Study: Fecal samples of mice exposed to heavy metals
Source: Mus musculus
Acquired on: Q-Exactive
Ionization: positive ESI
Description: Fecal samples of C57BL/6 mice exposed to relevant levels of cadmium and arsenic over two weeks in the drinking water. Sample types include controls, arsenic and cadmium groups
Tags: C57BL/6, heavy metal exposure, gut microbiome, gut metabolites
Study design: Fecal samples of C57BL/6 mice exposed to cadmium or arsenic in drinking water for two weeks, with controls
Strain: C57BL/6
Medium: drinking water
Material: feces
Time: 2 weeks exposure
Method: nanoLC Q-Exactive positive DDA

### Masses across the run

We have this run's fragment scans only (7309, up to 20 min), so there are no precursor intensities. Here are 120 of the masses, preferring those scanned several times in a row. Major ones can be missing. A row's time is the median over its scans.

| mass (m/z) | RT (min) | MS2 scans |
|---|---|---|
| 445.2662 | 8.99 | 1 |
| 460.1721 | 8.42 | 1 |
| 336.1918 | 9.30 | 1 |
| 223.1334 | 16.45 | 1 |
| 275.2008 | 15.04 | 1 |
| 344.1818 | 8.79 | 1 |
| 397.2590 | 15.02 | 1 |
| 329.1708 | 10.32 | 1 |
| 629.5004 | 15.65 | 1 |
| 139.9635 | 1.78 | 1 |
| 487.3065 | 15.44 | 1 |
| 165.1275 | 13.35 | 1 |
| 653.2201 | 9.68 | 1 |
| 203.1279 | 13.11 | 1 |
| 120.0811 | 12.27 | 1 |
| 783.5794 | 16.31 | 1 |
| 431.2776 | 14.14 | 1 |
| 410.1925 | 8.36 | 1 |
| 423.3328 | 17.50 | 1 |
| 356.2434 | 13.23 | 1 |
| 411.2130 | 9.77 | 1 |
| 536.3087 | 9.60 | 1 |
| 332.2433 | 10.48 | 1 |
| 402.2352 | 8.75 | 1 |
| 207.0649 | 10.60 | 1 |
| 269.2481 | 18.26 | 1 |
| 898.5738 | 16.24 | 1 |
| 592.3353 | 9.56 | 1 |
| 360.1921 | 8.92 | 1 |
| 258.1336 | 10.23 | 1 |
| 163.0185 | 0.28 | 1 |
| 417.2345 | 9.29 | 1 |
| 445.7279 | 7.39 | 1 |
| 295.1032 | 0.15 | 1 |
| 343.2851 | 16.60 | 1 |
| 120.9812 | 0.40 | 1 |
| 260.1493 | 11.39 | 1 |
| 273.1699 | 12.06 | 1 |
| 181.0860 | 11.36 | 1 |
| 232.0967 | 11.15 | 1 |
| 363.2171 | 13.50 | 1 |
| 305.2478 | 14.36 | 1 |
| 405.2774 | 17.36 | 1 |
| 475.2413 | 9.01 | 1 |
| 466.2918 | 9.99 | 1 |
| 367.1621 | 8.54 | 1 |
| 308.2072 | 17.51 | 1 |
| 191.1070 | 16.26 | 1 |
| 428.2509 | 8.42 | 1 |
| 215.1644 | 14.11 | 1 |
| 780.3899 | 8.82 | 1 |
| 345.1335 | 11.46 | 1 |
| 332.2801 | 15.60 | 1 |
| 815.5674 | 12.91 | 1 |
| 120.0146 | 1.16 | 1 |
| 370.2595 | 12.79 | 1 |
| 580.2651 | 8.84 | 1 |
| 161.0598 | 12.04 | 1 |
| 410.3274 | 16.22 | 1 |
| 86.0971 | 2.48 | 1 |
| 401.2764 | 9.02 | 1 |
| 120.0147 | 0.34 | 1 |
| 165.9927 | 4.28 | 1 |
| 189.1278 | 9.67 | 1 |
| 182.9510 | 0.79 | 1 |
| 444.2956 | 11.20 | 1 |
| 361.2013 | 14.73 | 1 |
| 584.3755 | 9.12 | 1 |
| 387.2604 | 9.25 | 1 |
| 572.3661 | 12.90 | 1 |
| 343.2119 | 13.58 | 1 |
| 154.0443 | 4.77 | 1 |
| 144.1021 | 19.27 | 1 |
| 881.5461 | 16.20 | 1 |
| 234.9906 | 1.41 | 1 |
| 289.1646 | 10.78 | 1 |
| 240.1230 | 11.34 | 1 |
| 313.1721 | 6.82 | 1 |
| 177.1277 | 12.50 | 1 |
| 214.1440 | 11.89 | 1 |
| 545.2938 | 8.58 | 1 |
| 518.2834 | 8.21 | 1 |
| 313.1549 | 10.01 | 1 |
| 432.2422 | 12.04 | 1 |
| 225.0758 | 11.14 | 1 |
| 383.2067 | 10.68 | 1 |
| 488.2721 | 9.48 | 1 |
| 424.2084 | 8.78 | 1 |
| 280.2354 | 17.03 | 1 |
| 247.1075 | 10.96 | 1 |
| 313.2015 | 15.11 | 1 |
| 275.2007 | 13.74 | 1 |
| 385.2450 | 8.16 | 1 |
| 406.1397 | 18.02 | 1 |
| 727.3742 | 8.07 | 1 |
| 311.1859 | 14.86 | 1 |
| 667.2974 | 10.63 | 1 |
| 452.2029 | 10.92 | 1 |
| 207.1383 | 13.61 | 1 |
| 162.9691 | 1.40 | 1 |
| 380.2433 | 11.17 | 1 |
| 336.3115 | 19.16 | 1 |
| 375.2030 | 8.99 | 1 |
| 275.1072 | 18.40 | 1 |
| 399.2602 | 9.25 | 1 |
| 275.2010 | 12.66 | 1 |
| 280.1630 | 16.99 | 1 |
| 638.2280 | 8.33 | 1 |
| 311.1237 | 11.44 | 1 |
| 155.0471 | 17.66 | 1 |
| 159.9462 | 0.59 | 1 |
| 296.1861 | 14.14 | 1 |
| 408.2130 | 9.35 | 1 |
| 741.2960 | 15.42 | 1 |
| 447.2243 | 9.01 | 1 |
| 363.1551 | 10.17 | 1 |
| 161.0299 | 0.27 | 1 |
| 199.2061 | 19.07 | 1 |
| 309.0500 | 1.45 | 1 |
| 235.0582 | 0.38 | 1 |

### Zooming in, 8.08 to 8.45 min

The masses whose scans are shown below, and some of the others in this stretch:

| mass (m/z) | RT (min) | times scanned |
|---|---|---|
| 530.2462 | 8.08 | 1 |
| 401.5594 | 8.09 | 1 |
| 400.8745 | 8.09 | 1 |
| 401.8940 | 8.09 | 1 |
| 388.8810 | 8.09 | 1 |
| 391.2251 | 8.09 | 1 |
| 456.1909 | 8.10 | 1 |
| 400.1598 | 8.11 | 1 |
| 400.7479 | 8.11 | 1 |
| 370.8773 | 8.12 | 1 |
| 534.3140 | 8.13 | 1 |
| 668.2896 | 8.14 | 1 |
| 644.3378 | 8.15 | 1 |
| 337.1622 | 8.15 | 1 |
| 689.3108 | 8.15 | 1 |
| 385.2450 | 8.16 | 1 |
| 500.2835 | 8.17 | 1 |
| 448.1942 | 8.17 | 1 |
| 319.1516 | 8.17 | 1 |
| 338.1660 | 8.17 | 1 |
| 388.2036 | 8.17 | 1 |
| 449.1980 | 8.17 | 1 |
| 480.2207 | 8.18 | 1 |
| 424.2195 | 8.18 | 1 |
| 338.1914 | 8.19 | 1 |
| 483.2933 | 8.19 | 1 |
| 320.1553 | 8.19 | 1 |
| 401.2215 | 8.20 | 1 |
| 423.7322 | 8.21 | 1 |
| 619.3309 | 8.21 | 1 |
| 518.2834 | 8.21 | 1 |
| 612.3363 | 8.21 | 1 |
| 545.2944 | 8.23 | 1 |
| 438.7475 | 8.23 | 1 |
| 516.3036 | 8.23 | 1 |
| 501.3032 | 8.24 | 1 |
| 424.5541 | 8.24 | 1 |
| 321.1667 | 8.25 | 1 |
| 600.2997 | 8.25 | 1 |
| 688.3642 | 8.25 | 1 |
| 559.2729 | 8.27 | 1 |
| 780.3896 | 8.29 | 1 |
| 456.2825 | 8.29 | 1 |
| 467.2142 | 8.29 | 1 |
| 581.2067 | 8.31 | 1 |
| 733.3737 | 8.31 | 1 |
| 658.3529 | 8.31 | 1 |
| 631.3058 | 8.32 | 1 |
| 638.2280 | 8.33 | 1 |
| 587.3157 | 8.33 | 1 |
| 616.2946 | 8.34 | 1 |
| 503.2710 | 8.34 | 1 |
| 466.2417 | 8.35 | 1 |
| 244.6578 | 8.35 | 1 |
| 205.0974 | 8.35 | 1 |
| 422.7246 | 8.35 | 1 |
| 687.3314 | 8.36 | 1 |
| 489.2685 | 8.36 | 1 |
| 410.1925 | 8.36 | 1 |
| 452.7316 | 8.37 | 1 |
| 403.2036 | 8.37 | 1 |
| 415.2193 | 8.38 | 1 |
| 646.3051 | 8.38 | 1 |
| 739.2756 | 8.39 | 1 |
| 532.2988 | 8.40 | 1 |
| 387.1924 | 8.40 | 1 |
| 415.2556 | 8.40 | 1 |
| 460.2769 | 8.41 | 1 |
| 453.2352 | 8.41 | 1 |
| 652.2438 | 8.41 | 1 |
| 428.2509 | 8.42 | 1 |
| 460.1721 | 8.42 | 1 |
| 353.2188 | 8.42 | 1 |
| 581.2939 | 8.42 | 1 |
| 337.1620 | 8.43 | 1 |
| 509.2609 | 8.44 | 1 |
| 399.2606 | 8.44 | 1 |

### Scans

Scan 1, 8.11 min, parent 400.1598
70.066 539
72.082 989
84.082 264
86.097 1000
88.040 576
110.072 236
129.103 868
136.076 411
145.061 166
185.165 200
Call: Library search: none. No formula scored well. By mass alone: 145.061 C5H9N2O3+, 110.072 C5H8N3+, 88.040 C3H6NO2+, 86.097 C5H12N+, 84.082 C5H10N+, 72.082 C4H10N+, 70.066 C4H8N+. Often a marker: 110.072 (histidine immonium), 86.097 (leucine or isoleucine immonium), 84.082 (lysine or pipecolate immonium); isomers are possible.

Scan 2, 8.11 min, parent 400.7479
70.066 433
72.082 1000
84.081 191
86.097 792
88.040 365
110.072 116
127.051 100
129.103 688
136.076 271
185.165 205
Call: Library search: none. No formula scored well. By mass alone: 127.051 C5H7N2O2+, 110.072 C5H8N3+, 88.040 C3H6NO2+, 86.097 C5H12N+, 84.081 C5H10N+, 72.082 C4H10N+, 70.066 C4H8N+. Often a marker: 86.097 (leucine or isoleucine immonium), 84.081 (lysine or pipecolate immonium), 70.066 (proline immonium); isomers are possible.

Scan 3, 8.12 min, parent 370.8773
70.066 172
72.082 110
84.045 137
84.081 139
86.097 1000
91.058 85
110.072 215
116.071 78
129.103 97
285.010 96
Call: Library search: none. No formula scored well. By mass alone: 116.071 C5H10NO2+, 110.072 C5H8N3+, 86.097 C5H12N+, 84.081 C5H10N+, 84.045 C4H6NO+, 72.082 C4H10N+, 70.066 C4H8N+. Often a marker: 110.072 (histidine immonium), 86.097 (leucine or isoleucine immonium), 70.066 (proline immonium); isomers are possible.

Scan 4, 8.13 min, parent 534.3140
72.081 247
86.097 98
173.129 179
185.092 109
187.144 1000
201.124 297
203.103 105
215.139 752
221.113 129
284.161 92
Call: Likely formula C23H43N5O9 ([M+H]+, ion C23H44N5O9+). (p = 0.98).
Peaks:
- 284.161 C13H22N3O4+
- 221.113 C8H17N2O5+
- 215.139 C10H19N2O3+
- 203.103 C8H15N2O4+
- 201.124 C9H17N2O3+
- 187.144 C9H19N2O2+
- 185.092 C8H13N2O3+
- 173.129 C8H17N2O2+
- 86.097 C5H12N+
- 72.081 C4H10N+

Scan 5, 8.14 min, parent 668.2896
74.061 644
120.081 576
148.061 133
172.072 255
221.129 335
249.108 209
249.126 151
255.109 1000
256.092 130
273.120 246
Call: Likely formula C28H41N7O12 ([M+H]+, ion C28H42N7O12+). (p = 1.00). Class: Carboxylic acids and derivatives.
Peaks:
- 249.126 C16H15N3+•
- 221.129 C12H17N2O2+
- 172.072 C6H10N3O3+
- 148.061 C5H10NO4+
- 120.081 C8H10N+
- 74.061 C3H8NO+

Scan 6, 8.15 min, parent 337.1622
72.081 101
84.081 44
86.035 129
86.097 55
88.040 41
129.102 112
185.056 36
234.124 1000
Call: Reads as metal adduct ion. (p = 0.54)

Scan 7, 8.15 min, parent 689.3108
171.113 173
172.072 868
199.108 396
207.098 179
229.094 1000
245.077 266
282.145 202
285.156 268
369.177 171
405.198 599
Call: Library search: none. No formula scored well. By mass alone: 172.072 C6H10N3O3+.

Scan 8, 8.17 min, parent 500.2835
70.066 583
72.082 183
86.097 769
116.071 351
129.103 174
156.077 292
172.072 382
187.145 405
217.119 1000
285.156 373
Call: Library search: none. No formula scored well. By mass alone: 172.072 C6H10N3O3+, 156.077 C6H10N3O2+, 116.071 C5H10NO2+, 86.097 C5H12N+, 72.082 C4H10N+, 70.066 C4H8N+. Often a marker: 86.097 (leucine or isoleucine immonium), 70.066 (proline immonium); isomers are possible.

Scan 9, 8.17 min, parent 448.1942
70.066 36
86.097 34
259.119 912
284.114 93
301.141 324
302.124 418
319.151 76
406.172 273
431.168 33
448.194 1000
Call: Likely formula C19H25N7O6 ([M+H]+, ion C19H26N7O6+). (p = 0.97).
Possible structures for C19H25N7O6 [M+H]+ (probability):
- NC1=NC2NCC(CNc3ccc(C(=O)NC(CCC(=O)O)C(=O)O)cc3)NC2C(=O)N1: 14%
- NC1(CNc2ccc(C(=O)NC(CCC(=O)O)C(=O)O)cc2)NC(=O)C2=C(NCCN2)N1: 3%
- none of these: 83%
Peaks:
- 448.194 C19H26N7O6+ (precursor)
- 406.172 C18H24N5O6+
- 319.151 C14H19N6O3+
- 302.124 C11H18N4O6+•

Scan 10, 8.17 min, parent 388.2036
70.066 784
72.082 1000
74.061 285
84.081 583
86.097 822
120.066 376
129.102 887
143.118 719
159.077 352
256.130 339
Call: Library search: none. No formula scored well. By mass alone: 159.077 C6H11N2O3+, 120.066 C4H10NO3+, 86.097 C5H12N+, 84.081 C5H10N+, 74.061 C3H8NO+, 72.082 C4H10N+, 70.066 C4H8N+. Often a marker: 86.097 (leucine or isoleucine immonium), 84.081 (lysine or pipecolate immonium), 70.066 (proline immonium); isomers are possible.

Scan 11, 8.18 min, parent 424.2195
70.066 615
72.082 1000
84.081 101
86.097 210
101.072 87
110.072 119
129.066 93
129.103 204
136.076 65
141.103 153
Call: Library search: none. Ranked ion formulas (unconfirmed): C19H30N5O6+ 0.09. By mass alone: 129.066 C5H9N2O2+, 110.072 C5H8N3+, 101.072 C4H9N2O+, 86.097 C5H12N+, 84.081 C5H10N+, 72.082 C4H10N+, 70.066 C4H8N+. Often a marker: 86.097 (leucine or isoleucine immonium), 70.066 (proline immonium); isomers are possible.

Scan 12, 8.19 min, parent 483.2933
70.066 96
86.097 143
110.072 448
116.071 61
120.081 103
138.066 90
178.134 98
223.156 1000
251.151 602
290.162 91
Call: Likely formula C22H38N6O6 ([M+H]+, ion C22H39N6O6+). (p = 0.99).
Peaks:
- 178.134 C10H16N3+
- 138.066 C6H8N3O+
- 120.081 C8H10N+
- 116.071 C5H10NO2+
- 110.072 C5H8N3+
- 86.097 C5H12N+
- 70.066 C4H8N+

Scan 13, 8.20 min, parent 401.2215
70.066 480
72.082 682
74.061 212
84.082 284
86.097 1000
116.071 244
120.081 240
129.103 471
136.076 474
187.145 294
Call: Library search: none. Ranked ion formulas (unconfirmed): C18H33N4O4S+ 0.09. By mass alone: 120.081 C8H10N+, 116.071 C5H10NO2+, 86.097 C5H12N+, 84.082 C5H10N+, 74.061 C3H8NO+, 72.082 C4H10N+, 70.066 C4H8N+. Often a marker: 120.081 (phenylalanine immonium), 86.097 (leucine or isoleucine immonium), 84.082 (lysine or pipecolate immonium); isomers are possible.

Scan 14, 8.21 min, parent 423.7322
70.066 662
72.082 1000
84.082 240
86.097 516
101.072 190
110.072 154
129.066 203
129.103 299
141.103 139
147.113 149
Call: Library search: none. No formula scored well. By mass alone: 147.113 C6H15N2O2+, 129.066 C5H9N2O2+, 110.072 C5H8N3+, 101.072 C4H9N2O+, 86.097 C5H12N+, 84.082 C5H10N+, 72.082 C4H10N+, 70.066 C4H8N+. Often a marker: 110.072 (histidine immonium), 86.097 (leucine or isoleucine immonium), 84.082 (lysine or pipecolate immonium); isomers are possible.

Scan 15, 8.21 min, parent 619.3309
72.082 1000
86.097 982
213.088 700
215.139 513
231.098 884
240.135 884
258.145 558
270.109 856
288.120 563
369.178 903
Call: Likely formula C26H46N6O11 ([M+H]+, ion C26H47N6O11+). (p = 0.99).
Peaks:
- 288.120 C11H18N3O6+
- 270.109 C11H16N3O5+
- 258.145 C11H20N3O4+
- 240.135 C11H18N3O3+
- 231.098 C9H15N2O5+
- 215.139 C10H19N2O3+
- 213.088 C9H13N2O4+
- 86.097 C5H12N+
- 72.082 C4H10N+

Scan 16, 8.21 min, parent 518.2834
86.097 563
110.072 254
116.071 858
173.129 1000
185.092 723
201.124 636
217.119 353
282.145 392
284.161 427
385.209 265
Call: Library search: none. No formula scored well. By mass alone: 116.071 C5H10NO2+, 110.072 C5H8N3+, 86.097 C5H12N+. Often a marker: 110.072 (histidine immonium), 86.097 (leucine or isoleucine immonium); isomers are possible.

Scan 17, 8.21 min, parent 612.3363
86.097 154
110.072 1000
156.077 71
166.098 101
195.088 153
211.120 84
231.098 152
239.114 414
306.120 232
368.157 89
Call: Tentatively CCC(C)C(NC(=O)C(NC(=O)C(Cc1cnc[nH]1)NC(=O)C(CCC(=O)O)NC(=O)C(N)CC(C)C)C(C)O)C(=O)O or a related isomer (C27H45N7O9, [M+H]+). (p = 0.52).
Peaks:
- 368.157 C15H22N5O6+
- 231.098 C9H15N2O5+
- 195.088 C8H11N4O2+
- 166.098 C8H12N3O+
- 156.077 C6H10N3O2+
- 110.072 C5H8N3+
- 86.097 C5H12N+

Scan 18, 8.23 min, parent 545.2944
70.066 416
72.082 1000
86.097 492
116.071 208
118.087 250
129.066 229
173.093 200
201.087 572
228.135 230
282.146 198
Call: Likely formula C23H40N6O9 ([M+H]+, ion C23H41N6O9+). (p = 0.94).
Peaks:
- 282.146 C13H20N3O4+
- 228.135 C10H18N3O3+
- 201.087 C8H13N2O4+
- 173.093 C7H13N2O3+
- 129.066 C5H9N2O2+
- 118.087 C5H12NO2+
- 116.071 C5H10NO2+
- 86.097 C5H12N+
- 72.082 C4H10N+
- 70.066 C4H8N+

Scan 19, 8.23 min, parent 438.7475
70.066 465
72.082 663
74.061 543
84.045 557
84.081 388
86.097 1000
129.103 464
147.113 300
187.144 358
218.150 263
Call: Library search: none. No formula scored well. By mass alone: 147.113 C6H15N2O2+, 86.097 C5H12N+, 84.081 C5H10N+, 84.045 C4H6NO+, 74.061 C3H8NO+, 72.082 C4H10N+, 70.066 C4H8N+. Often a marker: 86.097 (leucine or isoleucine immonium), 84.081 (lysine or pipecolate immonium), 84.045 (glutamate or glutamine fragment); isomers are possible.

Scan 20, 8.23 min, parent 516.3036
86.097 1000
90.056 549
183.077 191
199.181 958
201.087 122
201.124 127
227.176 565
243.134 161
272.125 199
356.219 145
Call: Best ion formula, uncertain: C23H42N5O8+. (p = 0.59).
Peaks:
- 356.219 C17H30N3O5+
- 272.125 C11H18N3O5+
- 243.134 C11H19N2O4+
- 227.176 C12H23N2O2+
- 201.124 C9H17N2O3+
- 201.087 C8H13N2O4+
- 199.181 C11H23N2O+
- 183.077 C8H11N2O3+
- 90.056 C3H8NO2+
- 86.097 C5H12N+

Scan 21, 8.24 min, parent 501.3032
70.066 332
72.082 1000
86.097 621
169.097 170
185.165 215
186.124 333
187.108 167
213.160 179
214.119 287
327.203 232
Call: Likely formula C22H40N6O7 ([M+H]+, ion C22H41N6O7+). (p = 0.89).
Peaks:
- 327.203 C15H27N4O4+
- 214.119 C9H16N3O3+
- 213.160 C11H21N2O2+
- 187.108 C8H15N2O3+
- 186.124 C8H16N3O2+
- 185.165 C10H21N2O+
- 169.097 C8H13N2O2+
- 86.097 C5H12N+
- 72.082 C4H10N+
- 70.066 C4H8N+

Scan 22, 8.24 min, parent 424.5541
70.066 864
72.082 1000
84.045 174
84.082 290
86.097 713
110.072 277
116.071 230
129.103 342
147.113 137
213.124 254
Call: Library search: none. No formula scored well. By mass alone: 147.113 C6H15N2O2+, 116.071 C5H10NO2+, 110.072 C5H8N3+, 86.097 C5H12N+, 84.082 C5H10N+, 84.045 C4H6NO+, 72.082 C4H10N+, 70.066 C4H8N+. Often a marker: 110.072 (histidine immonium), 86.097 (leucine or isoleucine immonium), 84.082 (lysine or pipecolate immonium); isomers are possible.

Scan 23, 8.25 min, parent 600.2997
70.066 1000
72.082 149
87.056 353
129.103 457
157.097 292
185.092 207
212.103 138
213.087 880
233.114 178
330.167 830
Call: The ion is C25H42N7O10+. This ion alone may not settle the call. (p = 0.94).
Peaks:
- 330.167 C14H24N3O6+
- 233.114 C9H17N2O5+
- 213.087 C9H13N2O4+
- 212.103 C9H14N3O3+
- 185.092 C8H13N2O3+
- 157.097 C7H13N2O2+
- 129.103 C6H13N2O+
- 87.056 C3H7N2O+
- 72.082 C4H10N+
- 70.066 C4H8N+

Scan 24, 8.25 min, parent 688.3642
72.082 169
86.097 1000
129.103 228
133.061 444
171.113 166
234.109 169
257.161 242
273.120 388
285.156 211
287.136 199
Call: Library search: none. No formula scored well. By mass alone: 86.097 C5H12N+, 72.082 C4H10N+. Often a marker: 86.097 (leucine or isoleucine immonium); isomers are possible.

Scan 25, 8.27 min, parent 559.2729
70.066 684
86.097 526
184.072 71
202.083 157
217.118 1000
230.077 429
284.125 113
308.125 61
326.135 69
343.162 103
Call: Likely formula C23H38N6O10 ([M+H]+, ion C23H39N6O10+). (p = 0.99). Class: Polypeptides.
Peaks:
- 326.135 C14H20N3O6+
- 308.125 C14H18N3O5+
- 284.125 C12H18N3O5+
- 230.077 C8H12N3O5+
- 217.118 C9H17N2O4+
- 202.083 C7H12N3O4+
- 86.097 C5H12N+
- 70.066 C4H8N+

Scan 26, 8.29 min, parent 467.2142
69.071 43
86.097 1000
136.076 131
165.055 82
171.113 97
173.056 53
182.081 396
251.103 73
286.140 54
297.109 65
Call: Likely formula C21H30N4O8 ([M+H]+, ion C21H31N4O8+). (p = 0.99). Class: Polypeptides.
Possible structures for C21H30N4O8 [M+H]+ (probability):
- CCC(C)C(N)C(=O)NCC(=O)NC(CC(=O)O)C(=O)NC(Cc1ccc(O)cc1)C(=O)O (in silico): 17%
- none of these: 83%
Peaks:
- 297.109 C13H17N2O6+
- 286.140 C12H20N3O5+
- 251.103 C12H15N2O4+
- 182.081 C9H12NO3+
- 173.056 C6H9N2O4+
- 171.113 C8H15N2O2+
- 165.055 C9H9O3+
- 136.076 C8H10NO+
- 86.097 C5H12N+
- 69.071 C5H9+

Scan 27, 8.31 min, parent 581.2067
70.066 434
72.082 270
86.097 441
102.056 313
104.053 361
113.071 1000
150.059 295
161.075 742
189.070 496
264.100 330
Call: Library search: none. No formula scored well. By mass alone: 113.071 C5H9N2O+, 102.056 C4H8NO2+, 86.097 C5H12N+, 72.082 C4H10N+, 70.066 C4H8N+. Often a marker: 86.097 (leucine or isoleucine immonium), 70.066 (proline immonium); isomers are possible.

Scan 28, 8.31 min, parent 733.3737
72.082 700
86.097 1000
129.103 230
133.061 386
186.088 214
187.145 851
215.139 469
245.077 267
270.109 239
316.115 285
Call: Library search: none. No formula scored well. By mass alone: 86.097 C5H12N+, 72.082 C4H10N+. Often a marker: 86.097 (leucine or isoleucine immonium); isomers are possible.

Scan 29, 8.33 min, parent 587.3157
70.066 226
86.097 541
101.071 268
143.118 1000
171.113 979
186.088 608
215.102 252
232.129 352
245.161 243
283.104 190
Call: Likely formula C24H42N8O9 ([M+H]+, ion C24H43N8O9+). (p = 0.93).
Peaks:
- 245.161 C10H21N4O3+
- 232.129 C9H18N3O4+
- 215.102 C7H13N5O3+•
- 186.088 C7H12N3O3+
- 171.113 C8H15N2O2+
- 143.118 C7H15N2O+
- 101.071 C4H9N2O+
- 86.097 C5H12N+
- 70.066 C4H8N+

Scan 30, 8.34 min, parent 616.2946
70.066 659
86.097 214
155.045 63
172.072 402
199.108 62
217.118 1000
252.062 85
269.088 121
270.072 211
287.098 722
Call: Likely formula C25H41N7O11 ([M+H]+, ion C25H42N7O11+). (p = 0.93).
Peaks:
- 199.108 C9H15N2O3+
- 172.072 C6H10N3O3+
- 155.045 C6H7N2O3+
- 86.097 C5H12N+
- 70.066 C4H8N+

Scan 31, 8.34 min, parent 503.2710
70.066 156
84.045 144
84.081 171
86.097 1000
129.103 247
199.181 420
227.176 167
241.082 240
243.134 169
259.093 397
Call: Best ion formula, uncertain: C22H39N4O9+. (p = 0.62).
Possible structures for C22H38N4O9 [M+H]+ (probability):
- CC(C)CC(N)C(=O)NC(CC(C)C)C(=O)NC(CCC(=O)O)C(=O)NC(CCC(=O)O)C(=O)O (in silico): 14%
- none of these: 86%
Peaks:
- 259.093 C10H15N2O6+
- 243.134 C11H19N2O4+
- 241.082 C10H13N2O5+
- 227.176 C12H23N2O2+
- 199.181 C11H23N2O+
- 129.103 C6H13N2O+
- 86.097 C5H12N+
- 84.081 C5H10N+
- 84.045 C4H6NO+
- 70.066 C4H8N+

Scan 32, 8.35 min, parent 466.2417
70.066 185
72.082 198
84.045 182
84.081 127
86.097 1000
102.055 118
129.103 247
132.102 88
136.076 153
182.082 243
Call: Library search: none. No formula scored well. By mass alone: 102.055 C4H8NO2+, 86.097 C5H12N+, 84.081 C5H10N+, 84.045 C4H6NO+, 72.082 C4H10N+, 70.066 C4H8N+. Often a marker: 86.097 (leucine or isoleucine immonium), 84.045 (glutamate or glutamine fragment), 70.066 (proline immonium); isomers are possible.

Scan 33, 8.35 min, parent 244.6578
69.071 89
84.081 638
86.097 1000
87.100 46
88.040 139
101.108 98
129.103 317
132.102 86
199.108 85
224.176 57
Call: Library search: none. No formula scored well.

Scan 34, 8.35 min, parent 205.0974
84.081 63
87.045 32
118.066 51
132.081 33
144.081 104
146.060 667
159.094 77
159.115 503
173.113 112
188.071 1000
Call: Likely Tryptophan, NC(Cc1c[nH]c2ccccc12)C(=O)O (C11H12N2O2, [M+H]+). (p = 0.81). Class: Indoles and derivatives.
Possible structures for C11H12N2O2 [M+H]+ (probability):
- Tryptophan, NC(Cc1c[nH]c2ccccc12)C(=O)O: 81%
- none of these: 19%
Peaks:
- 188.071 C11H10NO2+
- 146.060 C9H8NO+
- 144.081 C10H10N+
- 118.066 C8H8N+
- 84.081 C5H10N+

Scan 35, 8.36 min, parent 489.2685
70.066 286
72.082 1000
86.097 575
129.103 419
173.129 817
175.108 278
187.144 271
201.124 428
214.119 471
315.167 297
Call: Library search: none. No formula scored well. By mass alone: 86.097 C5H12N+, 72.082 C4H10N+, 70.066 C4H8N+. Often a marker: 86.097 (leucine or isoleucine immonium), 70.066 (proline immonium); isomers are possible.

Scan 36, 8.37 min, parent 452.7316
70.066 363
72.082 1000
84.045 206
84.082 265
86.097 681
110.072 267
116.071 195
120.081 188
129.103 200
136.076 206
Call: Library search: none. No formula scored well. By mass alone: 120.081 C8H10N+, 116.071 C5H10NO2+, 110.072 C5H8N3+, 86.097 C5H12N+, 84.082 C5H10N+, 84.045 C4H6NO+, 72.082 C4H10N+, 70.066 C4H8N+. Often a marker: 120.081 (phenylalanine immonium), 110.072 (histidine immonium), 86.097 (leucine or isoleucine immonium); isomers are possible.

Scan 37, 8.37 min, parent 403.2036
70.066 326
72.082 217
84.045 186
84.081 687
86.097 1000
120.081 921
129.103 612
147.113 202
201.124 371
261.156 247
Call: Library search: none. No formula scored well. By mass alone: 147.113 C6H15N2O2+, 120.081 C8H10N+, 86.097 C5H12N+, 84.081 C5H10N+, 84.045 C4H6NO+, 72.082 C4H10N+, 70.066 C4H8N+. Often a marker: 120.081 (phenylalanine immonium), 86.097 (leucine or isoleucine immonium), 84.081 (lysine or pipecolate immonium); isomers are possible.

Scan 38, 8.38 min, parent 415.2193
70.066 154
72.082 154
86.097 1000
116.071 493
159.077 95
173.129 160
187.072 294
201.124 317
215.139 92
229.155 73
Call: Likely formula C18H30N4O7 ([M+H]+, ion C18H31N4O7+). (p = 0.97).
Peaks:
- 229.155 C11H21N2O3+
- 215.139 C10H19N2O3+
- 201.124 C9H17N2O3+
- 187.072 C7H11N2O4+
- 173.129 C8H17N2O2+
- 159.077 C6H11N2O3+
- 116.071 C5H10NO2+
- 86.097 C5H12N+
- 72.082 C4H10N+
- 70.066 C4H8N+

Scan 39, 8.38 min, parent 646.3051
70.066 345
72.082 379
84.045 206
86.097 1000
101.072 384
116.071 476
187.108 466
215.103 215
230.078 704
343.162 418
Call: Likely formula C26H43N7O12 ([M+H]+, ion C26H44N7O12+). (p = 0.91).
Peaks:
- 230.078 C8H12N3O5+
- 215.103 C9H15N2O4+
- 187.108 C8H15N2O3+
- 116.071 C5H10NO2+
- 101.072 C4H9N2O+
- 86.097 C5H12N+
- 84.045 C4H6NO+
- 72.082 C4H10N+
- 70.066 C4H8N+

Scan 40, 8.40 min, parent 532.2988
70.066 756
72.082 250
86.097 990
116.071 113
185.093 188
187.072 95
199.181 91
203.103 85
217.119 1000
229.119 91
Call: Best ion formula, uncertain: C23H42N5O9+. This ion alone may not settle the call. (p = 0.54).
Peaks:
- 229.119 C10H17N2O4+
- 217.119 C9H17N2O4+
- 203.103 C8H15N2O4+
- 199.181 C11H23N2O+
- 187.072 C7H11N2O4+
- 185.093 C8H13N2O3+
- 116.071 C5H10NO2+
- 86.097 C5H12N+
- 72.082 C4H10N+
- 70.066 C4H8N+

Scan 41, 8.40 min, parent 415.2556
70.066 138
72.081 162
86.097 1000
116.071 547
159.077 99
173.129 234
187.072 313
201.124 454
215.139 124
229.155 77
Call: Likely formula C19H34N4O6 ([M+H]+, ion C19H35N4O6+). (p = 0.99).
Peaks:
- 229.155 C11H21N2O3+
- 215.139 C10H19N2O3+
- 201.124 C9H17N2O3+
- 187.072 C7H11N2O4+
- 173.129 C8H17N2O2+
- 159.077 C6H11N2O3+
- 116.071 C5H10NO2+
- 86.097 C5H12N+
- 72.081 C4H10N+
- 70.066 C4H8N+

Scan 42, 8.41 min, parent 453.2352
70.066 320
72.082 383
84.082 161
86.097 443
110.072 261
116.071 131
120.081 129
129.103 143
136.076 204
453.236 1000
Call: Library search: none. Ranked ion formulas (unconfirmed): C21H33N4O7+ 0.20. By mass alone: 120.081 C8H10N+, 116.071 C5H10NO2+, 110.072 C5H8N3+, 86.097 C5H12N+, 84.082 C5H10N+, 72.082 C4H10N+, 70.066 C4H8N+. Often a marker: 120.081 (phenylalanine immonium), 110.072 (histidine immonium), 86.097 (leucine or isoleucine immonium); isomers are possible.

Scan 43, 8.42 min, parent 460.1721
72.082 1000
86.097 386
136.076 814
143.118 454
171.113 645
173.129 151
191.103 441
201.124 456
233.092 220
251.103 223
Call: Best ion formula, uncertain: C22H26N3O8+. (p = 0.58).
Possible structures for C22H25N3O8 [M+H]+ (probability):
- Tyr-Asp-Tyr, NC(Cc1ccc(O)cc1)C(=O)NC(CC(=O)O)C(=O)NC(Cc1ccc(O)cc1)C(=O)O: 21%
- Asp-Tyr-Tyr, NC(CC(=O)O)C(=O)NC(Cc1ccc(O)cc1)C(=O)NC(Cc1ccc(O)cc1)C(=O)O: 13%
- Tyr-Tyr-Asp, NC(Cc1ccc(O)cc1)C(=O)NC(Cc1ccc(O)cc1)C(=O)NC(CC(=O)O)C(=O)O: 4%
- none of these: 62%
Peaks:
- 251.103 C12H15N2O4+
- 233.092 C12H13N2O3+
- 201.124 C9H17N2O3+
- 191.103 C7H15N2O4+
- 173.129 C8H17N2O2+
- 171.113 C8H15N2O2+
- 143.118 C7H15N2O+
- 136.076 C8H10NO+
- 86.097 C5H12N+
- 72.082 C4H10N+

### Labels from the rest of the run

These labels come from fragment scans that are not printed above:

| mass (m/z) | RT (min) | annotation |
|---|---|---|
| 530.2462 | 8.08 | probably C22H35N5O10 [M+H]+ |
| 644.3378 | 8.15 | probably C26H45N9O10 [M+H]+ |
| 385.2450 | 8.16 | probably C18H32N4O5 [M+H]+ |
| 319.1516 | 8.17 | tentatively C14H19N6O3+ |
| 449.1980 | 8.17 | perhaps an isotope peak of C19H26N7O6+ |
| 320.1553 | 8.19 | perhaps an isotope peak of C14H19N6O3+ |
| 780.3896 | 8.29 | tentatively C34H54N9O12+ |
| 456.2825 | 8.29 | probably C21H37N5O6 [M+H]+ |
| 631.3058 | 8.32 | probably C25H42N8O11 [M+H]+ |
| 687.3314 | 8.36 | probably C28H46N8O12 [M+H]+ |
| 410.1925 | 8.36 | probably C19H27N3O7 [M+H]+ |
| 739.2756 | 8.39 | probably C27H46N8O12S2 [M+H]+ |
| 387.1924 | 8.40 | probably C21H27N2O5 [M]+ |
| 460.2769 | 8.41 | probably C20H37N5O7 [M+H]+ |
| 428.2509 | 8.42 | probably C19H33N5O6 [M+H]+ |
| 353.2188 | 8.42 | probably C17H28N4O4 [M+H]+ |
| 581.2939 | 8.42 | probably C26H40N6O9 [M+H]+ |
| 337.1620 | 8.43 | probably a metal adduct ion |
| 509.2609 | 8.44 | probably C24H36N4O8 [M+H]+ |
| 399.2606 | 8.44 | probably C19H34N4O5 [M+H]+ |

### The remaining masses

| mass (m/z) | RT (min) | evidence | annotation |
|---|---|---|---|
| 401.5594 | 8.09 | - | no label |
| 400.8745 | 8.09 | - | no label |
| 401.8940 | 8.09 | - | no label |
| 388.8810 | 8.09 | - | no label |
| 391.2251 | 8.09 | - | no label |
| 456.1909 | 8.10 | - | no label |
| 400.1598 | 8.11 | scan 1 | no label |
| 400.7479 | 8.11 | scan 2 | no label |
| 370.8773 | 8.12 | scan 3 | no label |
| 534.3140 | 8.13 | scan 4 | probably C23H43N5O9 [M+H]+ |
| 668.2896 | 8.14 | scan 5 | probably C28H41N7O12 [M+H]+ |
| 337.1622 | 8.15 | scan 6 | probably a metal adduct ion |
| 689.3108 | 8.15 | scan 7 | no label |
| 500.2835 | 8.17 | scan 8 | no label |
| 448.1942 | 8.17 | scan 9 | probably C19H25N7O6 [M+H]+ |
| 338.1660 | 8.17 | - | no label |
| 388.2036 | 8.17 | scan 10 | no label |
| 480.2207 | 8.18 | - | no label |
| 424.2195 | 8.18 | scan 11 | no label |
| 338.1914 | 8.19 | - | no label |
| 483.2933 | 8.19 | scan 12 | probably C22H38N6O6 [M+H]+ |
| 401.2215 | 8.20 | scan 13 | no label |
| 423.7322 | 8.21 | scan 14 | no label |
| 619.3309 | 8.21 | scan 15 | probably C26H46N6O11 [M+H]+ |
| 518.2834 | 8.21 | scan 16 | no label |
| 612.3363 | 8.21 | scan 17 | tentatively CCC(C)C(NC(=O)C(NC(=O)C(Cc1cnc[nH]1)NC(=O)C(CCC(=O)O)NC(=O)C(N)CC(C)C)C(C)O)C(=O)O or an isomer, C27H45N7O9 [M+H]+ |
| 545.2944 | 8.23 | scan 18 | probably C23H40N6O9 [M+H]+ |
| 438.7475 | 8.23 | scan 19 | no label |
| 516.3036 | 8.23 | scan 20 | tentatively C23H42N5O8+ |
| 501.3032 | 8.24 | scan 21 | probably C22H40N6O7 [M+H]+ |
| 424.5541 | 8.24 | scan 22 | no label |
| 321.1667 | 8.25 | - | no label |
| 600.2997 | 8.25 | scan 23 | probably C25H42N7O10+ |
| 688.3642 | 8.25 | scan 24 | no label |
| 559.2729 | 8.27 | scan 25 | probably C23H38N6O10 [M+H]+ |
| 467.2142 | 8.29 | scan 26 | probably C21H30N4O8 [M+H]+ |
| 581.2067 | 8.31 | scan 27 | no label |
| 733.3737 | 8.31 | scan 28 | no label |
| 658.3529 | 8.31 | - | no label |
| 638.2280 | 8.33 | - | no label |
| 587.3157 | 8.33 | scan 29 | probably C24H42N8O9 [M+H]+ |
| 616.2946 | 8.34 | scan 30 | probably C25H41N7O11 [M+H]+ |
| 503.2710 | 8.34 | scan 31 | tentatively C22H39N4O9+ |
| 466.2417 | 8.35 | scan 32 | no label |
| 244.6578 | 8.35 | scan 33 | no label |
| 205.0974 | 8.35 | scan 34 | likely Tryptophan, C11H12N2O2 [M+H]+ |
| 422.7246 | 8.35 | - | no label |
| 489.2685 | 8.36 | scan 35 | no label |
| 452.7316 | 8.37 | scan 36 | no label |
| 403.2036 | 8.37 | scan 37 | no label |
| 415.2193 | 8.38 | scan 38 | probably C18H30N4O7 [M+H]+ |
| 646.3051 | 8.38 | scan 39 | probably C26H43N7O12 [M+H]+ |
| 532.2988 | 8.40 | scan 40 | tentatively C23H42N5O9+ |
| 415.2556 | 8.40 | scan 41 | probably C19H34N4O6 [M+H]+ |
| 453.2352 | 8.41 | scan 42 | no label |
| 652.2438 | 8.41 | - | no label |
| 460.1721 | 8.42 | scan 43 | tentatively C22H26N3O8+ |